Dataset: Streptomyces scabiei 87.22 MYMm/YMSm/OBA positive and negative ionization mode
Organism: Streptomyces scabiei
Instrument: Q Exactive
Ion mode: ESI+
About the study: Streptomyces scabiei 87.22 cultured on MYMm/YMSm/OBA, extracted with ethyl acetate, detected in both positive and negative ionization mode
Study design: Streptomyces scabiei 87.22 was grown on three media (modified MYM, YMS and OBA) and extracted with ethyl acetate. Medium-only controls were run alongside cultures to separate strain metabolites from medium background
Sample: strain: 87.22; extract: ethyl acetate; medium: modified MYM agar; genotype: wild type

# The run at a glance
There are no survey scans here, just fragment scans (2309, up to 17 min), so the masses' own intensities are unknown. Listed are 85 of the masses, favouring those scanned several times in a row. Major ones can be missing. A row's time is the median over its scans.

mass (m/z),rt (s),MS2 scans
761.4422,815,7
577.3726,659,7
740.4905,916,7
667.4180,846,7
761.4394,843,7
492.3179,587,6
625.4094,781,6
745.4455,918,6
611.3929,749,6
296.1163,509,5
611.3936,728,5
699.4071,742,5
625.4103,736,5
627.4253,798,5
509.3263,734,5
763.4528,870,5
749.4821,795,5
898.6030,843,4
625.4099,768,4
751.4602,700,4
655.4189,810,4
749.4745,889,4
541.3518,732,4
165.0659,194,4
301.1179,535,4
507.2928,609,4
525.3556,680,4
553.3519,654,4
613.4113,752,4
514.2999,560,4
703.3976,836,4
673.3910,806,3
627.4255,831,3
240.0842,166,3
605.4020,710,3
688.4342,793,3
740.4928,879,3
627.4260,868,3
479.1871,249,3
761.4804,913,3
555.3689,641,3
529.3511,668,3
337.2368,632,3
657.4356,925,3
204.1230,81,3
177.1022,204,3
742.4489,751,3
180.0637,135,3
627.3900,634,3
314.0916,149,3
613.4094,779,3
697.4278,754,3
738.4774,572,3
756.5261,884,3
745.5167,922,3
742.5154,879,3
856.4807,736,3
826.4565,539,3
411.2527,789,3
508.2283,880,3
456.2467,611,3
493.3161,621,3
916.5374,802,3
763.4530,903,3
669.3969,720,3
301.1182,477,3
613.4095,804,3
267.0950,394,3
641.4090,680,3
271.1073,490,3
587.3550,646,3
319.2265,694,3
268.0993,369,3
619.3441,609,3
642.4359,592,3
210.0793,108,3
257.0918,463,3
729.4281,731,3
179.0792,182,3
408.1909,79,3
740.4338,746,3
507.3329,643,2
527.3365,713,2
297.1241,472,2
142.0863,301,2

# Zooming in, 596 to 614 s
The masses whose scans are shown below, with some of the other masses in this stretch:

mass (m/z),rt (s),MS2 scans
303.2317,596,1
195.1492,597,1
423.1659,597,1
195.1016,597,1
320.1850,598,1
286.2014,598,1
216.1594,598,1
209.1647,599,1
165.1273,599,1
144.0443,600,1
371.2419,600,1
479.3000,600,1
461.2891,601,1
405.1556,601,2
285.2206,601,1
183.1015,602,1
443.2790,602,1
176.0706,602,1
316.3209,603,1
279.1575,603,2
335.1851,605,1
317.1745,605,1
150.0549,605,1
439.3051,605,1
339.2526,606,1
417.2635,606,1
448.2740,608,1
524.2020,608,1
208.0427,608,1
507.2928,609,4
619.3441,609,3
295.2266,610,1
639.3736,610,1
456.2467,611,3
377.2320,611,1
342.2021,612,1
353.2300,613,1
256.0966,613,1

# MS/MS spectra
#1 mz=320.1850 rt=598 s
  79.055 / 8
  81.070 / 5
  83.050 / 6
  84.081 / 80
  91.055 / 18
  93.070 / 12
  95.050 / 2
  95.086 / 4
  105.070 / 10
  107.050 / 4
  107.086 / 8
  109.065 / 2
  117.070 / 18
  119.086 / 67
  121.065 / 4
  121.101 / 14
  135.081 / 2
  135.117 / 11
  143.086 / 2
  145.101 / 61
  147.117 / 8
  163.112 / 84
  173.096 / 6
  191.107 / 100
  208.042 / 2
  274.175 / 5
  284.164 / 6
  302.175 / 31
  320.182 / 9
[M+H]+ of C18H25NO4; a weak lead is Coronatine, CCC1C=C(C(=O)NC2(C(=O)O)CC2CC)C2CCC(=O)C2C1 or something close to it. Estimated probability 0.51.
Candidates for C18H25NO4 [M+H]+, with the chance of each: 0.34 Coronatine, CCC1C=C(C(=O)NC2(C(=O)O)CC2CC)C2CCC(=O)C2C1 | 0.05 CCC1C=C(C(=O)N2C(=O)OCC2C(C)C)C2CCC(=O)C2C1 | 0.61 something else
Peak assignments: m/z 302.175 C18H24NO3+ (loss of H2O) | m/z 284.164 C18H22NO2+ (loss of 2 H2O) | m/z 191.107 C12H15O2+ (loss of C6H11NO2) | m/z 173.096 C12H13O+ (loss of C6H13NO3) | m/z 163.112 C11H15O+ (loss of C7H11NO3) | m/z 147.117 C11H15+ (loss of C7H11NO4) | m/z 145.101 C11H13+ (loss of C7H13NO4) | m/z 135.117 C10H15+ (loss of C8H11NO4) | m/z 121.101 C9H13+ (loss of C9H13NO4) | m/z 121.065 C8H9O+ (loss of C10H17NO3) | m/z 119.086 C9H11+ | m/z 117.070 C9H9+ | m/z 107.086 C8H11+ | m/z 107.050 C7H7O+ | m/z 105.070 C8H9+ | m/z 93.070 C7H9+ | m/z 91.055 C7H7+ | m/z 84.081 C5H10N+ | m/z 83.050 C5H7O+ | m/z 81.070 C6H9+ | m/z 79.055 C6H7+

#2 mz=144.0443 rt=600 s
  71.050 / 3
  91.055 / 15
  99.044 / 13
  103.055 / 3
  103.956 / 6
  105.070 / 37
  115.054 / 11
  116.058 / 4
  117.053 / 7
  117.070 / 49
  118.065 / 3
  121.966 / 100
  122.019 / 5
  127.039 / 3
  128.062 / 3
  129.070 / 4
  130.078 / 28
Best ion formula, uncertain: C9H6NO+. This spectrum alone may not be enough to confirm it. Much of the strong signal is not assigned to this ion.

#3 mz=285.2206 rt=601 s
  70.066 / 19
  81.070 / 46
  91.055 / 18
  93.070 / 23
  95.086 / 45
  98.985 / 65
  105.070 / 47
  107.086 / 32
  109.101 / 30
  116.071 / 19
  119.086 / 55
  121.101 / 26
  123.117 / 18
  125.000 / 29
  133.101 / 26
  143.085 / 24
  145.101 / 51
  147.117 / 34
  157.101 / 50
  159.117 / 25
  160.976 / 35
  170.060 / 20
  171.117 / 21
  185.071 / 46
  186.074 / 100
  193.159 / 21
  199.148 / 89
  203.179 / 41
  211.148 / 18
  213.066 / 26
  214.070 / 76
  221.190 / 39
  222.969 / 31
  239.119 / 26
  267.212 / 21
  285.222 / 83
Low-mass fragments fit 171.117 C13H15+, 159.117 C12H15+, 157.101 C12H13+, 147.117 C11H15+, 145.101 C11H13+, 143.085 C11H11+, 133.101 C10H13+, 123.117 C9H15+, 121.101 C9H13+, 119.086 C9H11+, 109.101 C8H13+, 107.086 C8H11+, 105.070 C8H9+, 95.086 C7H11+, 93.070 C7H9+, 91.055 C7H7+, 81.070 C6H9+. Possible markers: 91.055 (benzyl or tropylium). No formula scored well. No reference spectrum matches.

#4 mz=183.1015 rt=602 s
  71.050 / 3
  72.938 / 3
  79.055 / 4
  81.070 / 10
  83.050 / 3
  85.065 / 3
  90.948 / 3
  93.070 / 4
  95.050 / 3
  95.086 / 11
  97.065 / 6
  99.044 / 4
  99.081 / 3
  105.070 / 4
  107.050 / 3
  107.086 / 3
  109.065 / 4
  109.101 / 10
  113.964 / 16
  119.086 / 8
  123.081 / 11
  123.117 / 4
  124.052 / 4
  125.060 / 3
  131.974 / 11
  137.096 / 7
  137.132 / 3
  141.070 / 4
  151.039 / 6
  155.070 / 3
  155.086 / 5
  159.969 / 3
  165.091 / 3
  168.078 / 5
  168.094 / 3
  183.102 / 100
Ion C10H15O3+, likely [M+H]+ of C10H14O3; structure open. Estimated probability 0.85.
Candidates for C10H14O3 [M+H]+, with the chance of each: 0.14 Furfuryl pentanoate, CCCCC(=O)OCc1ccco1 | 0.86 something else
Peak assignments: m/z 183.102 precursor | m/z 168.078 C9H12O3+• | m/z 165.091 C10H13O2+ (loss of H2O) | m/z 155.070 C8H11O3+ (loss of C2H4) | m/z 137.096 C9H13O+ (loss of CH2O2) | m/z 125.060 C7H9O2+ (loss of C3H6O) | m/z 124.052 C7H8O2+• | m/z 123.081 C8H11O+ (loss of C2H4O2) | m/z 119.086 C9H11+ (loss of CH2O2 + H2O) | m/z 109.101 C8H13+ (loss of C2H2O3) | m/z 109.065 C7H9O+ (loss of C3H6O2) | m/z 107.086 C8H11+ (loss of C2H4O3) | m/z 107.050 C7H7O+ (loss of C3H8O2) | m/z 105.070 C8H9+ (loss of C2H6O3) | m/z 99.081 C6H11O+ (loss of C4H4O2) | m/z 99.044 C5H7O2+ (loss of C5H8O) | m/z 97.065 C6H9O+ (loss of C4H6O2) | m/z 95.086 C7H11+ (loss of C3H4O3) | m/z 95.050 C6H7O+ (loss of C4H8O2) | m/z 93.070 C7H9+ (loss of C3H6O3) | m/z 85.065 C5H9O+ (loss of C5H6O2) | m/z 83.050 C5H7O+ (loss of C5H8O2) | m/z 81.070 C6H9+ (loss of C4H6O3) | m/z 79.055 C6H7+ (loss of C4H8O3) | m/z 71.050 C4H7O+ (loss of C6H8O2)

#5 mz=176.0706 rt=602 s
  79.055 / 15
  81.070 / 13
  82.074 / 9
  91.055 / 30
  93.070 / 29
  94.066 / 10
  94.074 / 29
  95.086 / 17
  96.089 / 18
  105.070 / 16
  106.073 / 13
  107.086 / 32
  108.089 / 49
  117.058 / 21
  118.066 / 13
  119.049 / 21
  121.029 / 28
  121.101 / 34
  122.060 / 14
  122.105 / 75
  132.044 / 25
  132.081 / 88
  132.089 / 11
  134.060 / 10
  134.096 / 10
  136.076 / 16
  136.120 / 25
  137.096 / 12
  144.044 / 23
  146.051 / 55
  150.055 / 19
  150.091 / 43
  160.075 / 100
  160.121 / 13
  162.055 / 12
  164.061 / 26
Best ion formula, uncertain: C10H10NO2+.

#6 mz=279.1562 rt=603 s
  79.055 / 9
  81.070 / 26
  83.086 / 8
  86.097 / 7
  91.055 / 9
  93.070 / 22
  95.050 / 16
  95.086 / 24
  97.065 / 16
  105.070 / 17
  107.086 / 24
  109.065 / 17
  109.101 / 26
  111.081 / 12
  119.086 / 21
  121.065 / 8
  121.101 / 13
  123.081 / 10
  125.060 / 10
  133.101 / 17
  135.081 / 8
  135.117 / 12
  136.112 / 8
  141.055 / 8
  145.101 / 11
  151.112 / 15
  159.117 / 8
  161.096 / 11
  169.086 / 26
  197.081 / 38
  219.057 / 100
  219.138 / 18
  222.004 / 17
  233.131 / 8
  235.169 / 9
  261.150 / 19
Ion C14H24NaO4+, likely [M+Na]+ of C14H24O4; structure open. Estimated probability 0.78.
Peak assignments: m/z 219.138 C14H19O2+ | m/z 169.086 C9H13O3+ (loss of C5H11NaO) | m/z 161.096 C11H13O+ | m/z 159.117 C12H15+ | m/z 151.112 C10H15O+ (loss of C4H9NaO3) | m/z 145.101 C11H13+ | m/z 141.055 C7H9O3+ (loss of C7H15NaO) | m/z 135.117 C10H15+ (loss of C4H9NaO4) | m/z 135.081 C9H11O+ | m/z 133.101 C10H13+ | m/z 125.060 C7H9O2+ (loss of C7H15NaO2) | m/z 123.081 C8H11O+ (loss of C6H13NaO3) | m/z 121.101 C9H13+ (loss of C5H11NaO4) | m/z 121.065 C8H9O+ | m/z 119.086 C9H11+ | m/z 111.081 C7H11O+ (loss of C7H13NaO3) | m/z 109.101 C8H13+ (loss of C6H11NaO4) | m/z 109.065 C7H9O+ (loss of C7H15NaO3) | m/z 107.086 C8H11+ (loss of C6H13NaO4) | m/z 105.070 C8H9+ | m/z 97.065 C6H9O+ (loss of C8H15NaO3) | m/z 95.086 C7H11+ (loss of C7H13NaO4) | m/z 95.050 C6H7O+ (loss of C8H17NaO3) | m/z 93.070 C7H9+ (loss of C7H15NaO4) | m/z 91.055 C7H7+ | m/z 83.086 C6H11+ (loss of C8H13NaO4) | m/z 81.070 C6H9+ (loss of C8H15NaO4) | m/z 79.055 C6H7+

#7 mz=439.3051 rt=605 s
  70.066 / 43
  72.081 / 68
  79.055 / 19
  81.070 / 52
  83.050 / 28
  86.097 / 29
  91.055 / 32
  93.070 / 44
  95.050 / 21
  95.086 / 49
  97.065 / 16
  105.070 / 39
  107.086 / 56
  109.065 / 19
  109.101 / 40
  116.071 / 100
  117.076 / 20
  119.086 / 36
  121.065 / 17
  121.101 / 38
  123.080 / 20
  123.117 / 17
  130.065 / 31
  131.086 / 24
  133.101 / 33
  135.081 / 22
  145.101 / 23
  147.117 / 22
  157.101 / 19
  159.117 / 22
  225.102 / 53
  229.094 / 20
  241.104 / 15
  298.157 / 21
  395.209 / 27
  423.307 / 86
Low-mass fragments fit 159.117 C12H15+, 157.101 C12H13+, 147.117 C11H15+, 145.101 C11H13+, 135.081 C9H11O+, 133.101 C10H13+, 131.086 C10H11+, 130.065 C9H8N+, 123.117 C9H15+, 123.080 C8H11O+, 121.101 C9H13+, 121.065 C8H9O+, 119.086 C9H11+, 116.071 C5H10NO2+, 109.101 C8H13+, 109.065 C7H9O+, 107.086 C8H11+, 105.070 C8H9+, 97.065 C6H9O+, 95.086 C7H11+, 95.050 C6H7O+, 93.070 C7H9+, 91.055 C7H7+. Possible markers: 130.065 (indole methylene), 91.055 (benzyl or tropylium). No formula scored well. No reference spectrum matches.

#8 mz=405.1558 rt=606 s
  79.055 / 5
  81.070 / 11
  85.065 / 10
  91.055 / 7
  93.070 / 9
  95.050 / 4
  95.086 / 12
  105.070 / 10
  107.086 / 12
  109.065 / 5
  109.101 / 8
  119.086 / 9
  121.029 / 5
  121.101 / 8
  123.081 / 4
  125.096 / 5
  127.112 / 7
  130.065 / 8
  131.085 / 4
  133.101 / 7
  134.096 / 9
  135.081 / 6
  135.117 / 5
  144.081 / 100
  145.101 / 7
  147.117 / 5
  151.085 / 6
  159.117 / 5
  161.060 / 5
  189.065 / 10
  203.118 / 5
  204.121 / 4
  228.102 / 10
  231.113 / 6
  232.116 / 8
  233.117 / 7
Ion C22H21N4O4+, likely [M+H]+ of C22H20N4O4; structure open. Estimated probability 0.86. Likely class: Carboxylic acids and derivatives. A better scan would help confirm this.
Candidates, with the chance of each: 0.09 Thaxtomin B, CN1C(=O)C(O)(Cc2ccccc2)N(C)C(=O)C1Cc1c[nH]c2cccc([N+](=O)[O-])c12 as [M+H-H2O]+ | 0.08 CN1C(=O)C(Cc2c[nH]c3cccc([N+](=O)[O-])c23)N(C)C(=O)C1=Cc1ccccc1 as [M+H]+ (in silico) | 0.83 something else
Peak assignments: m/z 233.117 C14H17O3+ (loss of C8H4N4O) | m/z 231.113 C13H15N2O2+ (loss of C9H6N2O2) | m/z 228.102 C14H14NO2+ (loss of C8H7N3O2) | m/z 203.118 C12H15N2O+ | m/z 189.065 C10H9N2O2+ | m/z 161.060 C10H9O2+ | m/z 159.117 C12H15+ | m/z 147.117 C11H15+ | m/z 145.101 C11H13+ | m/z 144.081 C10H10N+ | m/z 135.117 C10H15+ | m/z 135.081 C9H11O+ | m/z 134.096 C9H12N+ | m/z 133.101 C10H13+ | m/z 131.085 C10H11+ | m/z 130.065 C9H8N+ | m/z 125.096 C8H13O+ | m/z 123.081 C8H11O+ | m/z 121.101 C9H13+ | m/z 121.029 C7H5O2+ | m/z 119.086 C9H11+ | m/z 109.101 C8H13+ | m/z 109.065 C7H9O+ | m/z 107.086 C8H11+ | m/z 105.070 C8H9+ | m/z 95.086 C7H11+ | m/z 95.050 C6H7O+ | m/z 93.070 C7H9+ | m/z 91.055 C7H7+ | m/z 85.065 C5H9O+ | m/z 81.070 C6H9+ | m/z 79.055 C6H7+

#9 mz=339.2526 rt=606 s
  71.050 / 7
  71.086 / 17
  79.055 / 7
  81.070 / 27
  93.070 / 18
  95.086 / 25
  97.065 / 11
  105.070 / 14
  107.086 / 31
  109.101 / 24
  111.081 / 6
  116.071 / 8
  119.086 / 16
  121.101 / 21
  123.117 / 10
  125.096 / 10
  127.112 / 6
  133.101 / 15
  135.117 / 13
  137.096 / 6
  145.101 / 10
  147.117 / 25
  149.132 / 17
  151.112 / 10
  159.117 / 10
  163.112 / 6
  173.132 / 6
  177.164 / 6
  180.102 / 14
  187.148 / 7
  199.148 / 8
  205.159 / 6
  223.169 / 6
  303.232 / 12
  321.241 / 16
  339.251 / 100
Mass differences fit 2 H2O to 303.232. Low-mass fragments fit 163.112 C11H15O+, 151.112 C10H15O+, 149.132 C11H17+, 147.117 C11H15+, 137.096 C9H13O+, 135.117 C10H15+, 133.101 C10H13+, 127.112 C8H15O+, 125.096 C8H13O+, 123.117 C9H15+, 121.101 C9H13+, 119.086 C9H11+, 116.071 C5H10NO2+, 111.081 C7H11O+, 109.101 C8H13+, 107.086 C8H11+, 105.070 C8H9+, 97.065 C6H9O+, 95.086 C7H11+, 93.070 C7H9+, 81.070 C6H9+, 79.055 C6H7+. No formula scored well. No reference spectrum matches.

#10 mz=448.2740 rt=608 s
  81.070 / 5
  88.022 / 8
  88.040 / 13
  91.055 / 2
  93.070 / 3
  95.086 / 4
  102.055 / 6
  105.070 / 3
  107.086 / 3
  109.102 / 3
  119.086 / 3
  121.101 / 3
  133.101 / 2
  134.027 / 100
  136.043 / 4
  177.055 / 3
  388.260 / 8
Low-mass fragments fit 102.055 C4H8NO2+, 88.040 C3H6NO2+. Formula candidates: C22H42NO6S+ 0.14. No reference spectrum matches.

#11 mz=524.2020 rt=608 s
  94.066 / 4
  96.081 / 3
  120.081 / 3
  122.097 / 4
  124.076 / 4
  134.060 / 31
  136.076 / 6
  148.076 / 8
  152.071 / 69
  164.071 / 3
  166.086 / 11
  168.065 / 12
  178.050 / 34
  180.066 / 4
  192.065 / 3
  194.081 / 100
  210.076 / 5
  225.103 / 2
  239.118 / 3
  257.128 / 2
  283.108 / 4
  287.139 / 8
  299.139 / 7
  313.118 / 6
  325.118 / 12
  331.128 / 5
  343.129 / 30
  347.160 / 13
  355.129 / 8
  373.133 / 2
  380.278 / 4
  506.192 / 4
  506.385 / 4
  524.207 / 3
Low-mass fragments fit 168.065 C8H10NO3+, 152.071 C8H10NO2+, 148.076 C9H10NO+, 136.076 C8H10NO+. Formula candidates: C27H30N3O8+ 0.26. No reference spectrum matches.

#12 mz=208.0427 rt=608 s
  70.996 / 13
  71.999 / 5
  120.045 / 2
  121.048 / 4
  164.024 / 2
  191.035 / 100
Best ion formula, uncertain: C10H10NO2S+. Much of the strong signal is not assigned to this ion.

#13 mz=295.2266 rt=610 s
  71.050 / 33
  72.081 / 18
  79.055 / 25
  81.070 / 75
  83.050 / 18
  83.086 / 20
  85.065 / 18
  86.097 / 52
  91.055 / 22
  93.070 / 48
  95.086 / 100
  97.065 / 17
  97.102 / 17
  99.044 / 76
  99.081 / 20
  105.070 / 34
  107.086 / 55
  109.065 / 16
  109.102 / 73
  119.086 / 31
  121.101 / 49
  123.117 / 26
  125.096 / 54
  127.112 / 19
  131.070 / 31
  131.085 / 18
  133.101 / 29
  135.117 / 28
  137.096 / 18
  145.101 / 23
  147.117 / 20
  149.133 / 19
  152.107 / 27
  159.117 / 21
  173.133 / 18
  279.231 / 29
Low-mass fragments fit 149.133 C11H17+, 147.117 C11H15+, 137.096 C9H13O+, 135.117 C10H15+, 133.101 C10H13+, 131.070 C6H11O3+, 127.112 C8H15O+, 125.096 C8H13O+, 123.117 C9H15+, 121.101 C9H13+, 119.086 C9H11+, 109.102 C8H13+, 109.065 C7H9O+, 107.086 C8H11+, 105.070 C8H9+, 99.081 C6H11O+, 99.044 C5H7O2+, 97.102 C7H13+, 97.065 C6H9O+, 95.086 C7H11+, 93.070 C7H9+, 91.055 C7H7+, 86.097 C5H12N+, 85.065 C5H9O+, 83.086 C6H11+, 83.050 C5H7O+, 81.070 C6H9+, 79.055 C6H7+. Possible markers: 91.055 (benzyl or tropylium). No formula scored well. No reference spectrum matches.

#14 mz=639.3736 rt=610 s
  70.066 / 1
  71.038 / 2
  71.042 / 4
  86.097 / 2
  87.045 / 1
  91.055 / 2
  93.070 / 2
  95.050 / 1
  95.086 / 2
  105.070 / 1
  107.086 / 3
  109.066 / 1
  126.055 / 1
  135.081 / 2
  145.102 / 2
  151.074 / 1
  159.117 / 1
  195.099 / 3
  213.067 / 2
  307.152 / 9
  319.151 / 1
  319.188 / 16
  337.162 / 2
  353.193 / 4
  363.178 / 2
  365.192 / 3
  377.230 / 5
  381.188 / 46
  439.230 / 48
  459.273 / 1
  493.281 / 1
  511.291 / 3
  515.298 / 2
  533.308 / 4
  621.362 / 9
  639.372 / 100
Low-mass fragments fit 135.081 C9H11O+, 107.086 C8H11+. No formula scored well. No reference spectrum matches.

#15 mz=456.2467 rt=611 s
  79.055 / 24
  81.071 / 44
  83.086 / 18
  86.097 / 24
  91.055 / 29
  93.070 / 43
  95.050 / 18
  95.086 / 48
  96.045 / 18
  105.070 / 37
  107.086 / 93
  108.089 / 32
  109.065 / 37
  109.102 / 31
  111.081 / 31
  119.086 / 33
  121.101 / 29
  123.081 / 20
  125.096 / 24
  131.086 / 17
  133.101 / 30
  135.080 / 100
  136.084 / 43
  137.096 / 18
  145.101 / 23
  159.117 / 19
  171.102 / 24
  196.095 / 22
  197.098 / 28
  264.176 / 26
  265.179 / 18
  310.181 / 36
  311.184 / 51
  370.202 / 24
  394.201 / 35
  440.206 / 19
Low-mass fragments fit 171.102 C9H15O3+, 159.117 C12H15+, 145.101 C11H13+, 137.096 C9H13O+, 135.080 C9H11O+, 133.101 C10H13+, 131.086 C10H11+, 125.096 C8H13O+, 123.081 C8H11O+, 121.101 C9H13+, 119.086 C9H11+, 111.081 C7H11O+, 109.102 C8H13+, 109.065 C7H9O+, 107.086 C8H11+, 105.070 C8H9+, 96.045 C5H6NO+, 95.086 C7H11+, 95.050 C6H7O+, 93.070 C7H9+, 91.055 C7H7+, 86.097 C5H12N+, 83.086 C6H11+. Possible markers: 91.055 (benzyl or tropylium), 86.097 (leucine or isoleucine immonium). No formula scored well. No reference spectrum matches.

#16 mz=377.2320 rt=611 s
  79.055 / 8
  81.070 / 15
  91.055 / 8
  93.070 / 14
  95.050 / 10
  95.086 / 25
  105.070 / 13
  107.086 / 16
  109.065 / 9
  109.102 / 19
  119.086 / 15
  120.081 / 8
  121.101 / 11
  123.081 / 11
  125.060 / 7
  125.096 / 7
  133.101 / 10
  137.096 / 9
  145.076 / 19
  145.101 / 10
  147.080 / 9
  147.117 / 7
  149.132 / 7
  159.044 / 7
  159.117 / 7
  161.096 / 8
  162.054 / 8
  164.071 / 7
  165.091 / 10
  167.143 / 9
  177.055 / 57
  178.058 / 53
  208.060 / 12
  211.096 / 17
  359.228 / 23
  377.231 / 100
Low-mass fragments fit 167.143 C11H19O+, 161.096 C11H13O+, 159.117 C12H15+, 149.132 C11H17+, 147.117 C11H15+, 145.101 C11H13+, 145.076 C9H9N2+, 137.096 C9H13O+, 133.101 C10H13+, 125.096 C8H13O+, 125.060 C7H9O2+, 123.081 C8H11O+, 121.101 C9H13+, 120.081 C8H10N+, 119.086 C9H11+, 109.102 C8H13+, 109.065 C7H9O+, 107.086 C8H11+, 105.070 C8H9+, 95.086 C7H11+, 95.050 C6H7O+, 93.070 C7H9+, 91.055 C7H7+, 81.070 C6H9+. No formula scored well. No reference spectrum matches.

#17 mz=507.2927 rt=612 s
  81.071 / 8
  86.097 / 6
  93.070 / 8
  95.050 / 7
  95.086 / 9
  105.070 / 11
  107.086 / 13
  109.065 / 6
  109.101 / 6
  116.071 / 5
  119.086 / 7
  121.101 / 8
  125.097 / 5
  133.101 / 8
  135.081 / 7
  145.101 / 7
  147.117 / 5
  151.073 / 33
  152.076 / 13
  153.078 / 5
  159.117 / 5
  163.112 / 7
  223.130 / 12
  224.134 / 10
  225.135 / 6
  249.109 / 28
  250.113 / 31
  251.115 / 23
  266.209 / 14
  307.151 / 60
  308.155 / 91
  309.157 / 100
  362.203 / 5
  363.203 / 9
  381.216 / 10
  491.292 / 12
Ion formula C26H44NaO8+; adduct and structure open. A better scan would help confirm this.

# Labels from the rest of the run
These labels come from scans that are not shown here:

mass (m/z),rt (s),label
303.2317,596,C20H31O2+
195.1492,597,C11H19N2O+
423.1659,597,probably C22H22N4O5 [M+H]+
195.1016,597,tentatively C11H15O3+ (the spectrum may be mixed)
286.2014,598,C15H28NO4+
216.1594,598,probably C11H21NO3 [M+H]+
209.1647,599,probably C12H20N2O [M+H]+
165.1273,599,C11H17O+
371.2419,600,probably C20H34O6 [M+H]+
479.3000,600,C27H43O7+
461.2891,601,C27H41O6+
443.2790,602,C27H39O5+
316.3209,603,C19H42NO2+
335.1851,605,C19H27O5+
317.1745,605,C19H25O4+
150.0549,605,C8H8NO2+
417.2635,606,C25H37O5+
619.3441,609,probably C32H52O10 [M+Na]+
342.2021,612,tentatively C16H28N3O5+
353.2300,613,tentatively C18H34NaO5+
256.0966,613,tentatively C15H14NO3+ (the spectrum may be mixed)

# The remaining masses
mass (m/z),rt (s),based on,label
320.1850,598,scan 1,"tentatively Coronatine or an isomer, C18H25NO4 [M+H]+"
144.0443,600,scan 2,tentatively C9H6NO+ (the spectrum may be mixed)
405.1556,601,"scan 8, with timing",probably [M+H-H2O]+ of the molecule that gives 423.1659 (C22H22N4O5)
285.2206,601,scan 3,unknown
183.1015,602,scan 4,probably C10H14O3 [M+H]+
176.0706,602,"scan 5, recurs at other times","tentatively C10H10NO2+ (perhaps background, or a peak's tail)"
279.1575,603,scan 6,probably C14H24O4 [M+Na]+
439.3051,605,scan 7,unknown
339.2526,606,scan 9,unknown
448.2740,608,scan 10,unknown
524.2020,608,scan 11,unknown
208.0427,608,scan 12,tentatively C10H10NO2S+ (the spectrum may be mixed)
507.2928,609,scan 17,probably C26H44NaO8+
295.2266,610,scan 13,unknown
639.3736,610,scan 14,unknown
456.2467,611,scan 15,unknown
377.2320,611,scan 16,unknown

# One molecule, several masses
- At 597 s, 2 masses probably come from one molecule, C22H22N4O5: 423.1659 [M+H]+ and 405.1556 [M+H-H2O]+.